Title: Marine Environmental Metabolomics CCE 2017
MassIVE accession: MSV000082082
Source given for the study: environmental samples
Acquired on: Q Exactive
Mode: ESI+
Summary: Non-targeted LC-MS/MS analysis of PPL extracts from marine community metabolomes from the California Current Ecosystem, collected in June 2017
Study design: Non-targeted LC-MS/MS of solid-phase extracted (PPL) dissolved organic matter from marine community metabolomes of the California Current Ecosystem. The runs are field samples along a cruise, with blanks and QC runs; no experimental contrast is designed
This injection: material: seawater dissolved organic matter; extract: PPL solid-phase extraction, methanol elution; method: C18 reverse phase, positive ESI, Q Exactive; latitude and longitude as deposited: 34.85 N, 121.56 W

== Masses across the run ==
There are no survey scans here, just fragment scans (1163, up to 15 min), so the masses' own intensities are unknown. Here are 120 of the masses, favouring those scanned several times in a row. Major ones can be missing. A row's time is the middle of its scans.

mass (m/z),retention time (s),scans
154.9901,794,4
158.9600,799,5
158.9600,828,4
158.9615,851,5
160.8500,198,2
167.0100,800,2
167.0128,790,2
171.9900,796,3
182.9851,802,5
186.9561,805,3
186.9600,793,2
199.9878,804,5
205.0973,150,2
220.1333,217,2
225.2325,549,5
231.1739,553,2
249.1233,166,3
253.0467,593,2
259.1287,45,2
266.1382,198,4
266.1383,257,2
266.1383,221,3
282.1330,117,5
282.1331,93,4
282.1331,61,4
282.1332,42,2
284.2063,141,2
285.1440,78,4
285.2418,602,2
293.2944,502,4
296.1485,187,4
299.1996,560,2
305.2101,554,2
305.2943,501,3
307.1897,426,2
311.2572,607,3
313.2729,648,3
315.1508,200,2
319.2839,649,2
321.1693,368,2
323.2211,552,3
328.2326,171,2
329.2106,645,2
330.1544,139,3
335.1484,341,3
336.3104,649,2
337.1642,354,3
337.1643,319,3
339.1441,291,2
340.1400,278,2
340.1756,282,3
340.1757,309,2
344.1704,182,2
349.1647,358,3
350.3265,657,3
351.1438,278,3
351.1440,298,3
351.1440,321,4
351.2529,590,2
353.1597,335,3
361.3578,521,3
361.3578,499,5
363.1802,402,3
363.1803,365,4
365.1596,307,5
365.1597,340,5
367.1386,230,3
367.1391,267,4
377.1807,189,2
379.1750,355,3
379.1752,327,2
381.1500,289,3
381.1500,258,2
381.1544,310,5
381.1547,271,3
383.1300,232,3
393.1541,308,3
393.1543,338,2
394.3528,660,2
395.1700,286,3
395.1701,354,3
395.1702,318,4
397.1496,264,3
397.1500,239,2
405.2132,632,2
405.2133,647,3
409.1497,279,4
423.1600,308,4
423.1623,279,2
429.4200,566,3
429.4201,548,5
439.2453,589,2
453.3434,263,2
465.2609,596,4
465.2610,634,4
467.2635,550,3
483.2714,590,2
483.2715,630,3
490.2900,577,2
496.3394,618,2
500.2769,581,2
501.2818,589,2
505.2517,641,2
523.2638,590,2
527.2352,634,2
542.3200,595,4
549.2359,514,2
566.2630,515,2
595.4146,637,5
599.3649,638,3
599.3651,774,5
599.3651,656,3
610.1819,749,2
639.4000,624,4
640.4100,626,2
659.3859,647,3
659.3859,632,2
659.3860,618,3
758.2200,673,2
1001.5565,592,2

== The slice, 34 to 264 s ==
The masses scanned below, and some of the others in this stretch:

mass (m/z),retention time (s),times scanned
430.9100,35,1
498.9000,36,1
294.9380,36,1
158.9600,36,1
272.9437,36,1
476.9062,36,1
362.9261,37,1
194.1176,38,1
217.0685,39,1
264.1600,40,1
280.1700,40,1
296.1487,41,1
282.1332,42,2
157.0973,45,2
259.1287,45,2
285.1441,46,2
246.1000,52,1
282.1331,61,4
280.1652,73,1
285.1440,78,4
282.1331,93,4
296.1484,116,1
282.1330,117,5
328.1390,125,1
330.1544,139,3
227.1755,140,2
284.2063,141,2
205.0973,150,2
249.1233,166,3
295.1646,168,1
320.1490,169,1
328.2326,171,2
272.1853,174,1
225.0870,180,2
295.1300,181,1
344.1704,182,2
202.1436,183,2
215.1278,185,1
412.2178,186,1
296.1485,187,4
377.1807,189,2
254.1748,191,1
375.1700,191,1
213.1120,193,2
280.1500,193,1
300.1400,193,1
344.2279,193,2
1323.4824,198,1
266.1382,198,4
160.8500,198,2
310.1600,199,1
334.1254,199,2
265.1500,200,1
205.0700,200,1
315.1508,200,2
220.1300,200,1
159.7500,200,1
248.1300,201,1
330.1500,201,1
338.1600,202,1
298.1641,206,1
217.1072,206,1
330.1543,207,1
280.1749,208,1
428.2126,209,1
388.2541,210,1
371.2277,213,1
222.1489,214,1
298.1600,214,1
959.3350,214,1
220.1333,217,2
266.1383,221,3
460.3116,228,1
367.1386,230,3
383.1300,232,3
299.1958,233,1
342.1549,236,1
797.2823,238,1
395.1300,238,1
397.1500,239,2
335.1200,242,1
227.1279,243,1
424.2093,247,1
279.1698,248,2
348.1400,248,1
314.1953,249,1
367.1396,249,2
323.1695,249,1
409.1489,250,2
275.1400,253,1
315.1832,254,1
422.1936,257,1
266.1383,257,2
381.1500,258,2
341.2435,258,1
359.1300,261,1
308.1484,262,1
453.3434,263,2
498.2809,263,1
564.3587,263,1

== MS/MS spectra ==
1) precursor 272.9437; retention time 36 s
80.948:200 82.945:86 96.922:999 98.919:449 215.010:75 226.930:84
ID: Reads as inorganic or metal-containing ion. (p = 0.80)

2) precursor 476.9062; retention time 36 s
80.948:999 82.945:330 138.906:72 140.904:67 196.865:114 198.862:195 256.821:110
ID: Reads as inorganic or metal-containing ion. (p = 0.80)

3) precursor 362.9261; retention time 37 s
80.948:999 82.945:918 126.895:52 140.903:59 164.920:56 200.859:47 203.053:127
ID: Reads as salt cluster ion. (p = 0.80)

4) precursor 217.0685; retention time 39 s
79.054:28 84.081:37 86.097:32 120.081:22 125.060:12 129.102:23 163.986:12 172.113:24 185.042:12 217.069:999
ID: Neutral losses: CH4O to 185.042. By mass alone: 79.054 C6H7+.

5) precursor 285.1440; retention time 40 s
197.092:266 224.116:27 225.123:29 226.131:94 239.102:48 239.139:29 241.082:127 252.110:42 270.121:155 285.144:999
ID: Likely Palythene, CC=CNC1=C(OC)C(=NCC(=O)O)CC(O)(CO)C1 or a close isomer (C13H20N2O5, [M+H]+). (p = 0.75). Class: Carboxylic acids and derivatives.
Peak formulas, by exact mass:
  197.092 C9H13N2O3+ loss of C4H8O2
  224.116 C11H16N2O3+•
  225.123 C11H17N2O3+ loss of C2H4O2
  226.131 C11H18N2O3+•
  239.102 C11H15N2O4+ loss of C2H6O
  239.139 C12H19N2O3+ loss of CH2O2
  241.082 C10H13N2O5+ loss of C3H8
  252.110 C12H16N2O4+•
  270.121 C12H18N2O5+•
  285.144 C13H21N2O5+ (precursor)
Possible structures for C13H20N2O5 [M+H]+ (probability):
  Palythene, CC=CNC1=C(OC)C(=NCC(=O)O)CC(O)(CO)C1, p=0.49
  something else, p=0.51

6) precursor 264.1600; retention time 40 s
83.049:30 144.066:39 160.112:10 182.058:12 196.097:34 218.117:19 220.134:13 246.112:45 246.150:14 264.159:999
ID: Ion formula C15H22NO3+; adduct and structure open. This scan alone may not settle the call. (p = 0.90).
Peak formulas, by exact mass:
  83.049 C5H7O+ loss of C10H15NO2
  144.066 C6H10NO3+ loss of C9H12
  160.112 C11H14N+ loss of C4H8O3
  196.097 C10H14NO3+ loss of C5H8
  218.117 C13H16NO2+ loss of C2H6O
  220.134 C13H18NO2+ loss of C2H4O
  264.159 C15H22NO3+ (precursor)

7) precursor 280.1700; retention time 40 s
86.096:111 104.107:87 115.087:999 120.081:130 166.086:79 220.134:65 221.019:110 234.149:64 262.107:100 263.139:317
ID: By mass alone: 120.081 C8H10N+, 115.087 C5H11N2O+, 104.107 C5H14NO+, 86.096 C5H12N+.

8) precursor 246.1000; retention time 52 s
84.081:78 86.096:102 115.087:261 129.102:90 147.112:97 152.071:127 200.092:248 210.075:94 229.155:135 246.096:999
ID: By mass alone: 152.071 C8H10NO2+, 129.102 C6H13N2O+, 115.087 C5H11N2O+, 86.096 C5H12N+, 84.081 C5H10N+. Possible markers: 86.096 (leucine or isoleucine immonium), 84.081 (lysine or pipecolate immonium).

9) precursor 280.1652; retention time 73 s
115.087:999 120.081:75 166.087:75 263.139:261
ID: Likely formula C14H21N3O3 ([M+H]+, ion C14H22N3O3+). (p = 0.99). Class: Carboxylic acids and derivatives.
Peak formulas, by exact mass:
  115.087 C5H11N2O+ loss of C9H11NO2
  120.081 C8H10N+ loss of C6H12N2O3
  166.087 C9H12NO2+ loss of C5H10N2O
  263.139 C14H19N2O3+ loss of NH3
Possible structures for C14H21N3O3 [M+H]+ (probability):
  2-[[(2R)-2,5-diaminopentanoyl]amino]-3-phenylpropanoic acid, NCCCC(N)C(=O)NC(Cc1ccccc1)C(=O)O (in silico), p=0.13
  something else, p=0.87

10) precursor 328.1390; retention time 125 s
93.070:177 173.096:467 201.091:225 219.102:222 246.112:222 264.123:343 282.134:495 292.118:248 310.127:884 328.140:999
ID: Likely formula C15H21NO7 ([M+H]+, ion C15H22NO7+). (p = 0.95). Class: Carboxylic acids and derivatives.
Peak formulas, by exact mass:
  93.070 C7H9+
  173.096 C12H13O+ loss of C3H9NO6
  201.091 C13H13O2+
  219.102 C13H15O3+ loss of C2H7NO4
  246.112 C14H16NO3+
  264.123 C14H18NO4+ loss of CH2O2 + H2O
  282.134 C14H20NO5+ loss of CH2O2
  292.118 C15H18NO5+ loss of 2 H2O
  310.127 C15H20NO6+ loss of H2O
  328.140 C15H22NO7+ (precursor)

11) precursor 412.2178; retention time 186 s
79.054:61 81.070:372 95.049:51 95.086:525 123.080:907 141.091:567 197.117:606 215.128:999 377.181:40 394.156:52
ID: Ion formula C17H34NO10+; adduct and structure open. (p = 0.99).
Peak formulas, by exact mass:
  79.054 C6H7+
  81.070 C6H9+
  95.049 C6H7O+
  95.086 C7H11+
  123.080 C8H11O+
  141.091 C8H13O2+
  197.117 C11H17O3+
  215.128 C11H19O4+ loss of C6H15NO6
  377.181 C17H29O9+ loss of H2O + NH3

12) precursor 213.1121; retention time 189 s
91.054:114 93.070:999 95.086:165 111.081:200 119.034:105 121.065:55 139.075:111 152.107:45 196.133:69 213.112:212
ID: Ion formula C11H17O4+; adduct and structure open. (p = 1.00).
Peak formulas, by exact mass:
  91.054 C7H7+ loss of C4H10O4
  93.070 C7H9+ loss of C4H8O4
  95.086 C7H11+ loss of C4H6O4
  111.081 C7H11O+ loss of C4H6O3
  119.034 C4H7O4+ loss of C7H10
  121.065 C8H9O+ loss of C3H8O3
  139.075 C8H11O2+ loss of C3H6O2
  213.112 C11H17O4+ (precursor)

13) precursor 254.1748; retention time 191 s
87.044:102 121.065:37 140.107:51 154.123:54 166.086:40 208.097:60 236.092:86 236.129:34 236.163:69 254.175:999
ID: Ion formula C14H24NO3+; adduct and structure open. (p = 0.97).
Peak formulas, by exact mass:
  87.044 C4H7O2+ loss of C10H17NO
  121.065 C8H9O+ loss of C6H15NO2
  140.107 C8H14NO+ loss of C6H10O2
  154.123 C9H16NO+ loss of C5H8O2
  166.086 C9H12NO2+ loss of C5H12O
  254.175 C14H24NO3+ (precursor)

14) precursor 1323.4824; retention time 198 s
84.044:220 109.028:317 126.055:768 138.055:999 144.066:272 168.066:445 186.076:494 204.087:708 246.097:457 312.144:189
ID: By mass alone: 168.066 C8H10NO3+, 144.066 C6H10NO3+, 138.055 C7H8NO2+, 126.055 C6H8NO2+, 109.028 C6H5O2+, 84.044 C4H6NO+. Possible markers: 84.044 (glutamate or glutamine fragment).

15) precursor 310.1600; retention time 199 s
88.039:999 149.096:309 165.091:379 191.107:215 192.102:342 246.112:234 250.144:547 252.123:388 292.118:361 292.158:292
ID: Reads as calcium adduct ion (CaC11H30N2O3S+). (p = 0.53)

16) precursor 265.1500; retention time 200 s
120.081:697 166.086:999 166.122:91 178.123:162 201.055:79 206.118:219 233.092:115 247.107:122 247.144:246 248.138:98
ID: By mass alone: 120.081 C8H10N+. Possible markers: 120.081 (phenylalanine immonium).

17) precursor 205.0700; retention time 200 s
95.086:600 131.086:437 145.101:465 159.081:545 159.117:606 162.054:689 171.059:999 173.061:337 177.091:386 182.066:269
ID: By mass alone: 131.086 C10H11+.

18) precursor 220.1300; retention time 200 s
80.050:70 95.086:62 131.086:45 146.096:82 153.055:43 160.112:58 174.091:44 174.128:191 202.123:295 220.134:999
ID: By mass alone: 146.096 C10H12N+, 95.086 C7H11+, 80.050 C5H6N+.

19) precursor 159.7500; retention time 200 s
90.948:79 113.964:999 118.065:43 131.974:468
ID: Reads as inorganic or metal-containing ion. (p = 0.80)

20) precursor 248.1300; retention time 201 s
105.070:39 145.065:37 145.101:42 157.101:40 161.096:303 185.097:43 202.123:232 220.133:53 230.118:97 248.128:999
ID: Likely formula C14H17NO3 ([M+H]+, ion C14H18NO3+). (p = 0.79).
Peak formulas, by exact mass:
  105.070 C8H9+ loss of C6H9NO3
  145.065 C10H9O+ loss of C4H9NO2
  157.101 C12H13+ loss of C2H5NO3
  161.096 C11H13O+ loss of C3H5NO2
  185.097 C13H13O+ loss of CH5NO2
  202.123 C13H16NO+ loss of CH2O2
  220.133 C13H18NO2+ loss of CO
  230.118 C14H16NO2+ loss of H2O
  248.128 C14H18NO3+ (precursor)

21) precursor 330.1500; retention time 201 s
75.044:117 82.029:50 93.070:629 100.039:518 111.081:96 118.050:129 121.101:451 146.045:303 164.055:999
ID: By mass alone: 146.045 C5H8NO4+, 121.101 C9H13+, 118.050 C4H8NO3+, 111.081 C7H11O+, 100.039 C4H6NO2+, 93.070 C7H9+, 82.029 C4H4NO+, 75.044 C3H7O2+.

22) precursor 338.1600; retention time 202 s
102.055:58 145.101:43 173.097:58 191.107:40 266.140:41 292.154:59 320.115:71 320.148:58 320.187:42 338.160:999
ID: Ion formula C17H24NO6+; adduct and structure open. (p = 0.99).
Peak formulas, by exact mass:
  102.055 C4H8NO2+
  173.097 C12H13O+ loss of C5H11NO5
  191.107 C12H15O2+ loss of C5H9NO4
  266.140 C14H20NO4+ loss of C3H4O2
  292.154 C16H22NO4+ loss of CH2O2
  338.160 C17H24NO6+ (precursor)

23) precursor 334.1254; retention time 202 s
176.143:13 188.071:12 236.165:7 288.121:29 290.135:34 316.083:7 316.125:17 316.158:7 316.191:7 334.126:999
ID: Likely formula C15H21NO6 ([M+Na]+, ion C15H21NNaO6+). (p = 0.77).
Peak formulas, by exact mass:
  176.143 C12H18N+ loss of C3H3NaO6
  188.071 C11H10NO2+
  288.121 C14H19NNaO4+ loss of CH2O2
  290.135 C14H21NNaO4+ loss of CO2
  334.126 C15H21NNaO6+ (precursor)
Possible structures for C15H21NO6 [M+Na]+ (probability):
  Domoic acid, CC(=CC=CC(C)C(=O)O)C1CNC(C(=O)O)C1CC(=O)O, p=0.39
  Isodomoic acid B, CC(=CCC=C(C)C1CNC(C(=O)O)C1CC(=O)O)C(=O)O, p=0.05
  something else, p=0.56

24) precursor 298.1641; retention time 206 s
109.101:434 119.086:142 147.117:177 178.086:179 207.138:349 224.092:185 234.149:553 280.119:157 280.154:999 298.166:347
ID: Ion formula C15H24NO5+; adduct and structure open. (p = 1.00).
Peak formulas, by exact mass:
  109.101 C8H13+ loss of C7H11NO5
  119.086 C9H11+ loss of C6H13NO5
  147.117 C11H15+ loss of C4H9NO5
  178.086 C10H12NO2+ loss of C5H12O3
  207.138 C13H19O2+ loss of C2H5NO3
  224.092 C11H14NO4+ loss of C4H10O
  234.149 C14H20NO2+ loss of CH2O2 + H2O
  280.154 C15H22NO4+ loss of H2O
  298.166 C15H24NO5+ (precursor)

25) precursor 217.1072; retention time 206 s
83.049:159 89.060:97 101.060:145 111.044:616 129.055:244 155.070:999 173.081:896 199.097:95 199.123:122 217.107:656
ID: Ion formula C10H17O5+; adduct and structure open. (p = 0.99).
Peak formulas, by exact mass:
  83.049 C5H7O+ loss of C5H10O4
  89.060 C4H9O2+ loss of C6H8O3
  101.060 C5H9O2+ loss of C5H8O3
  111.044 C6H7O2+ loss of C4H10O3
  129.055 C6H9O3+ loss of C4H8O2
  155.070 C8H11O3+ loss of C2H6O2
  173.081 C8H13O4+ loss of C2H4O
  199.097 C10H15O4+ loss of H2O
  217.107 C10H17O5+ (precursor)

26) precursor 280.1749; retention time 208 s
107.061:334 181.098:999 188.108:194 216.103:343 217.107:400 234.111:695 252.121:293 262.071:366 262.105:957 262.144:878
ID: Not annotated.

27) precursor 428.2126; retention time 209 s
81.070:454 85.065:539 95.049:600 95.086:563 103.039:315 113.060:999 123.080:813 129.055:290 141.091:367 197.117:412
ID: Formula candidates: C17H34NO11+, score 0.86. If right, neutral C17H30O11, [M+NH4]+. If C17H34NO11+: assigned ions: 197.117 C11H17O3+, 141.091 C8H13O2+, 129.055 C6H9O3+, 123.080 C8H11O+, 113.060 C6H9O2+, 103.039 C4H7O3+, 95.086 C7H11+, 95.049 C6H7O+, 85.065 C5H9O+, 81.070 C6H9+.

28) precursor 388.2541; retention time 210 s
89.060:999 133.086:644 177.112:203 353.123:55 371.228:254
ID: Octaethylene glycol, OCCOCCOCCOCCOCCOCCOCCOCCO; C16H34O9, [M+NH4]+. No standard was run. (p = 0.90). Class: Organooxygen compounds.
Peak formulas, by exact mass:
  89.060 C4H9O2+
  133.086 C6H13O3+
  177.112 C8H17O4+
  371.228 C16H35O9+ loss of NH3
Possible structures for C16H34O9 [M+NH4]+ (probability):
  Octaethylene glycol, OCCOCCOCCOCCOCCOCCOCCOCCO, p=0.90
  something else, p=0.10

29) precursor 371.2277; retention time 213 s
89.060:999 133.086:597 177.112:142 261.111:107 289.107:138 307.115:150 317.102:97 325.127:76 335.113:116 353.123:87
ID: Elutes with scan 28, and the two masses fit one molecule, C16H34O9, as [M+NH4]+ there and [M+H]+ here. The ion is then C16H35O9+.
Peak formulas, by exact mass:
  89.060 C4H9O2+
  133.086 C6H13O3+
  177.112 C8H17O4+ loss of C8H18O5

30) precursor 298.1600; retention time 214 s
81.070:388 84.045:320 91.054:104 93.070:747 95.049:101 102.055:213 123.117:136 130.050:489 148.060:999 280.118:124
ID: By mass alone: 123.117 C9H15+, 102.055 C4H8NO2+, 95.049 C6H7O+, 93.070 C7H9+, 91.054 C7H7+, 84.045 C4H6NO+, 81.070 C6H9+. Possible markers: 84.045 (glutamate or glutamine fragment).

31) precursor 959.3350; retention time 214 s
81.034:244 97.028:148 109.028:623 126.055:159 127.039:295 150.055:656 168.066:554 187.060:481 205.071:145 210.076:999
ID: By mass alone: 168.066 C8H10NO3+, 127.039 C6H7O3+, 126.055 C6H8NO2+, 109.028 C6H5O2+, 97.028 C5H5O2+, 81.034 C5H5O+.

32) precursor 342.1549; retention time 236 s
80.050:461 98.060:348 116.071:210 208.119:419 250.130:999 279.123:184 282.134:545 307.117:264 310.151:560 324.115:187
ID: Ion formula C16H24NO7+; adduct and structure open. (p = 0.99).
Peak formulas, by exact mass:
  80.050 C5H6N+
  98.060 C5H8NO+
  116.071 C5H10NO2+
  250.130 C10H20NO6+ loss of C6H4O
  279.123 C15H19O5+ loss of CH5NO2
  282.134 C14H20NO5+ loss of C2H4O2
  307.117 C16H19O6+ loss of H2O + NH3

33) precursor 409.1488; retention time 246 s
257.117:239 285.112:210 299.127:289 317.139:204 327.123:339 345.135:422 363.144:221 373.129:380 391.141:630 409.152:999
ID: Neutral losses: CH2O2 to 363.144.

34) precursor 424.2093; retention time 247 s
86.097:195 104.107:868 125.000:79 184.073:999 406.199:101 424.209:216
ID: Likely formula C18H34NO8P ([M+H]+, ion C18H35NO8P+). (p = 0.92). Class: Glycerophospholipids.
Peak formulas, by exact mass:
  86.097 C5H12N+
  104.107 C5H14NO+
  125.000 C2H6O4P+
  184.073 C5H15NO4P+
  406.199 C18H33NO7P+ loss of H2O
  424.209 C18H35NO8P+ (precursor)

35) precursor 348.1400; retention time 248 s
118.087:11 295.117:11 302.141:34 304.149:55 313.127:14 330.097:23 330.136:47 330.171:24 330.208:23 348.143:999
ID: Best ion formula, uncertain: C16H23NNaO6+. Another ion of the same compound would help confirm this.

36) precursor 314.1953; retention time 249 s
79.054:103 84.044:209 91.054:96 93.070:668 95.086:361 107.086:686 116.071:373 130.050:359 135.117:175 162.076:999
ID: Likely formula C16H27NO5 ([M+H]+, ion C16H28NO5+). (p = 0.86).
Peak formulas, by exact mass:
  79.054 C6H7+
  84.044 C4H6NO+
  91.054 C7H7+
  93.070 C7H9+
  95.086 C7H11+
  107.086 C8H11+
  116.071 C5H10NO2+ loss of C11H18O3
  130.050 C5H8NO3+ loss of C11H20O2
  135.117 C10H15+ loss of C6H13NO5
  162.076 C6H12NO4+ loss of C10H16O

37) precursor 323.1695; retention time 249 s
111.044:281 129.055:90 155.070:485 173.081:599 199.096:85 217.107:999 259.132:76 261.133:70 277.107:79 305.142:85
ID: Ion formula C14H27O8+; adduct and structure open. (p = 1.00).
Peak formulas, by exact mass:
  111.044 C6H7O2+
  129.055 C6H9O3+ loss of C8H18O5
  155.070 C8H11O3+
  173.081 C8H13O4+ loss of C6H14O4
  217.107 C10H17O5+ loss of C4H10O3
  261.133 C12H21O6+ loss of C2H6O2

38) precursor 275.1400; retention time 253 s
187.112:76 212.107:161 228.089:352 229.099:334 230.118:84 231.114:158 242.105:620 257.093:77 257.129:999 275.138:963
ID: Likely formula C15H18N2O3 ([M+H]+, ion C15H19N2O3+). (p = 0.75).
Peak formulas, by exact mass:
  187.112 C13H15O+ loss of C2H4N2O2
  212.107 C14H14NO+ loss of CH5NO2
  228.089 C13H12N2O2+•
  230.118 C14H16NO2+ loss of CH3NO
  242.105 C14H14N2O2+•
  257.129 C15H17N2O2+ loss of H2O
  275.138 C15H19N2O3+ (precursor)

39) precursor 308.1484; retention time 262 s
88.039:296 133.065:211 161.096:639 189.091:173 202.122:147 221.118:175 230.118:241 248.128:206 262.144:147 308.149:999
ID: Ion formula C16H22NO5+; adduct and structure open. (p = 0.98). Class: Carboxylic acids and derivatives.
Peak formulas, by exact mass:
  88.039 C3H6NO2+
  133.065 C9H9O+ loss of C7H13NO4
  161.096 C11H13O+ loss of C5H9NO4
  189.091 C12H13O2+ loss of C4H9NO3
  202.122 C13H16NO+ loss of C3H6O4
  221.118 C13H17O3+ loss of C3H5NO2
  230.118 C14H16NO2+ loss of C2H6O3
  248.128 C14H18NO3+ loss of C2H4O2
  262.144 C15H20NO3+ loss of CH2O2
  308.149 C16H22NO5+ (precursor)

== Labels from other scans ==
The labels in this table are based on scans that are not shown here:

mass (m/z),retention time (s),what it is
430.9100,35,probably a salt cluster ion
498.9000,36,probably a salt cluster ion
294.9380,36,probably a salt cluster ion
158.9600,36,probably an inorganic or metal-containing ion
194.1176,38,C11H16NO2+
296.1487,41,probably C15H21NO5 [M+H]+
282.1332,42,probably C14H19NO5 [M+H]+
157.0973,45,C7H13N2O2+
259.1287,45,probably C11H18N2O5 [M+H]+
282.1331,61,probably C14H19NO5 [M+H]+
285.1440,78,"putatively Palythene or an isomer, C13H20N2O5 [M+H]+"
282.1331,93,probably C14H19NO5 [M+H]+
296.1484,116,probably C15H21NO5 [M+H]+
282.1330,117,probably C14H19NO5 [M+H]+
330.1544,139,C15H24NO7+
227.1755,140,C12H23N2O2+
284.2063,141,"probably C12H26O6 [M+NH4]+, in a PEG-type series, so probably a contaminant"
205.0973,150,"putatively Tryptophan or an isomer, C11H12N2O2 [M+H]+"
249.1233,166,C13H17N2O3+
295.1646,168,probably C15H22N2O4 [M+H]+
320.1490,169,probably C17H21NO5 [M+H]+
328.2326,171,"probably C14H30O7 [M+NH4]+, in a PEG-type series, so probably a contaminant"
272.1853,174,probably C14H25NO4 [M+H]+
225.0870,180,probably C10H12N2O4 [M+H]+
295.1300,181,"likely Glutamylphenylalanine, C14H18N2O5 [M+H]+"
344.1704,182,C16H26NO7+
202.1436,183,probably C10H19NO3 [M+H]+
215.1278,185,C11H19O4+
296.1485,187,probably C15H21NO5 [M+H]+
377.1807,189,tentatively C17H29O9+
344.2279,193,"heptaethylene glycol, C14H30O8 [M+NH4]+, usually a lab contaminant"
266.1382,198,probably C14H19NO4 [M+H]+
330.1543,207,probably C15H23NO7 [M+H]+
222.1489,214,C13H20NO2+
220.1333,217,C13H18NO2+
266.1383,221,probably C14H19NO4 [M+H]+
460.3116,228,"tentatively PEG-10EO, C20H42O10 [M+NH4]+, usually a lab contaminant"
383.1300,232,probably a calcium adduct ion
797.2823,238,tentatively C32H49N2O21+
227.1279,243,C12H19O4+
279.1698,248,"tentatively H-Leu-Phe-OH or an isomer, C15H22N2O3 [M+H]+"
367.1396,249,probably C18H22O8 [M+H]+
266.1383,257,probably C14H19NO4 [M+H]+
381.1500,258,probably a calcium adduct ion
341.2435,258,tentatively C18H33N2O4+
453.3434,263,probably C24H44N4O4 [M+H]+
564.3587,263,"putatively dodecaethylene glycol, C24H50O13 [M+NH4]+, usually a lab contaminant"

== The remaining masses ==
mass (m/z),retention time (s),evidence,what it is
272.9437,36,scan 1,probably an inorganic or metal-containing ion
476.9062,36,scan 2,probably an inorganic or metal-containing ion
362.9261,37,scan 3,probably a salt cluster ion
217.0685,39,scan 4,unknown
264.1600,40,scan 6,probably C15H22NO3+
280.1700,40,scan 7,unknown
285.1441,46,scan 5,"likely Palythene or an isomer, C13H20N2O5 [M+H]+"
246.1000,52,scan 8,unknown
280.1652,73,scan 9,probably C14H21N3O3 [M+H]+
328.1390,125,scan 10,probably C15H21NO7 [M+H]+
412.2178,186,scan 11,C17H34NO10+
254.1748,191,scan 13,C14H24NO3+
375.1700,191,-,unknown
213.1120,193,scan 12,C11H17O4+
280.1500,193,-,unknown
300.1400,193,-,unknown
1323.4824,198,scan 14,unknown
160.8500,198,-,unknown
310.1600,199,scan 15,probably a calcium adduct ion
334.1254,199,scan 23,probably C15H21NO6 [M+Na]+
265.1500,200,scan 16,unknown
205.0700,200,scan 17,unknown
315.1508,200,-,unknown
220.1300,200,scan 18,unknown
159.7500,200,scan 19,probably an inorganic or metal-containing ion
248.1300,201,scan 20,probably C14H17NO3 [M+H]+
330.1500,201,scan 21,unknown
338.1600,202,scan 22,C17H24NO6+
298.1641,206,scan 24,C15H24NO5+
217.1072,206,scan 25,C10H17O5+
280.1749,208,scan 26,unknown
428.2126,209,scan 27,unknown
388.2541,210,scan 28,"Octaethylene glycol, C16H34O9 [M+NH4]+, usually a lab contaminant"
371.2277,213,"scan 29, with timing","probably [M+H]+ of the molecule that gives 388.2541 (Octaethylene glycol), usually a lab contaminant"
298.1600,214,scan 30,unknown
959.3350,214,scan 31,unknown
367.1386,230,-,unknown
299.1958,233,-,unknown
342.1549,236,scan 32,C16H24NO7+
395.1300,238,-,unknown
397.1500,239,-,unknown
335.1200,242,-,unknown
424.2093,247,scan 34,probably C18H34NO8P [M+H]+
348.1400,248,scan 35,tentatively C16H23NNaO6+
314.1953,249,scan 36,probably C16H27NO5 [M+H]+
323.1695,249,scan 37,C14H27O8+
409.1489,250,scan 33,unknown
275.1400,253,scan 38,probably C15H18N2O3 [M+H]+
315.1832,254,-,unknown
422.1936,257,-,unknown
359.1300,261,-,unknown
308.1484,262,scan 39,C16H22NO5+
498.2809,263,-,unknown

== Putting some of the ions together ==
- At 210 s, 2 masses probably come from one molecule, Octaethylene glycol (C16H34O9), usually a lab contaminant: 388.2541 [M+NH4]+ and 371.2277 [M+H]+.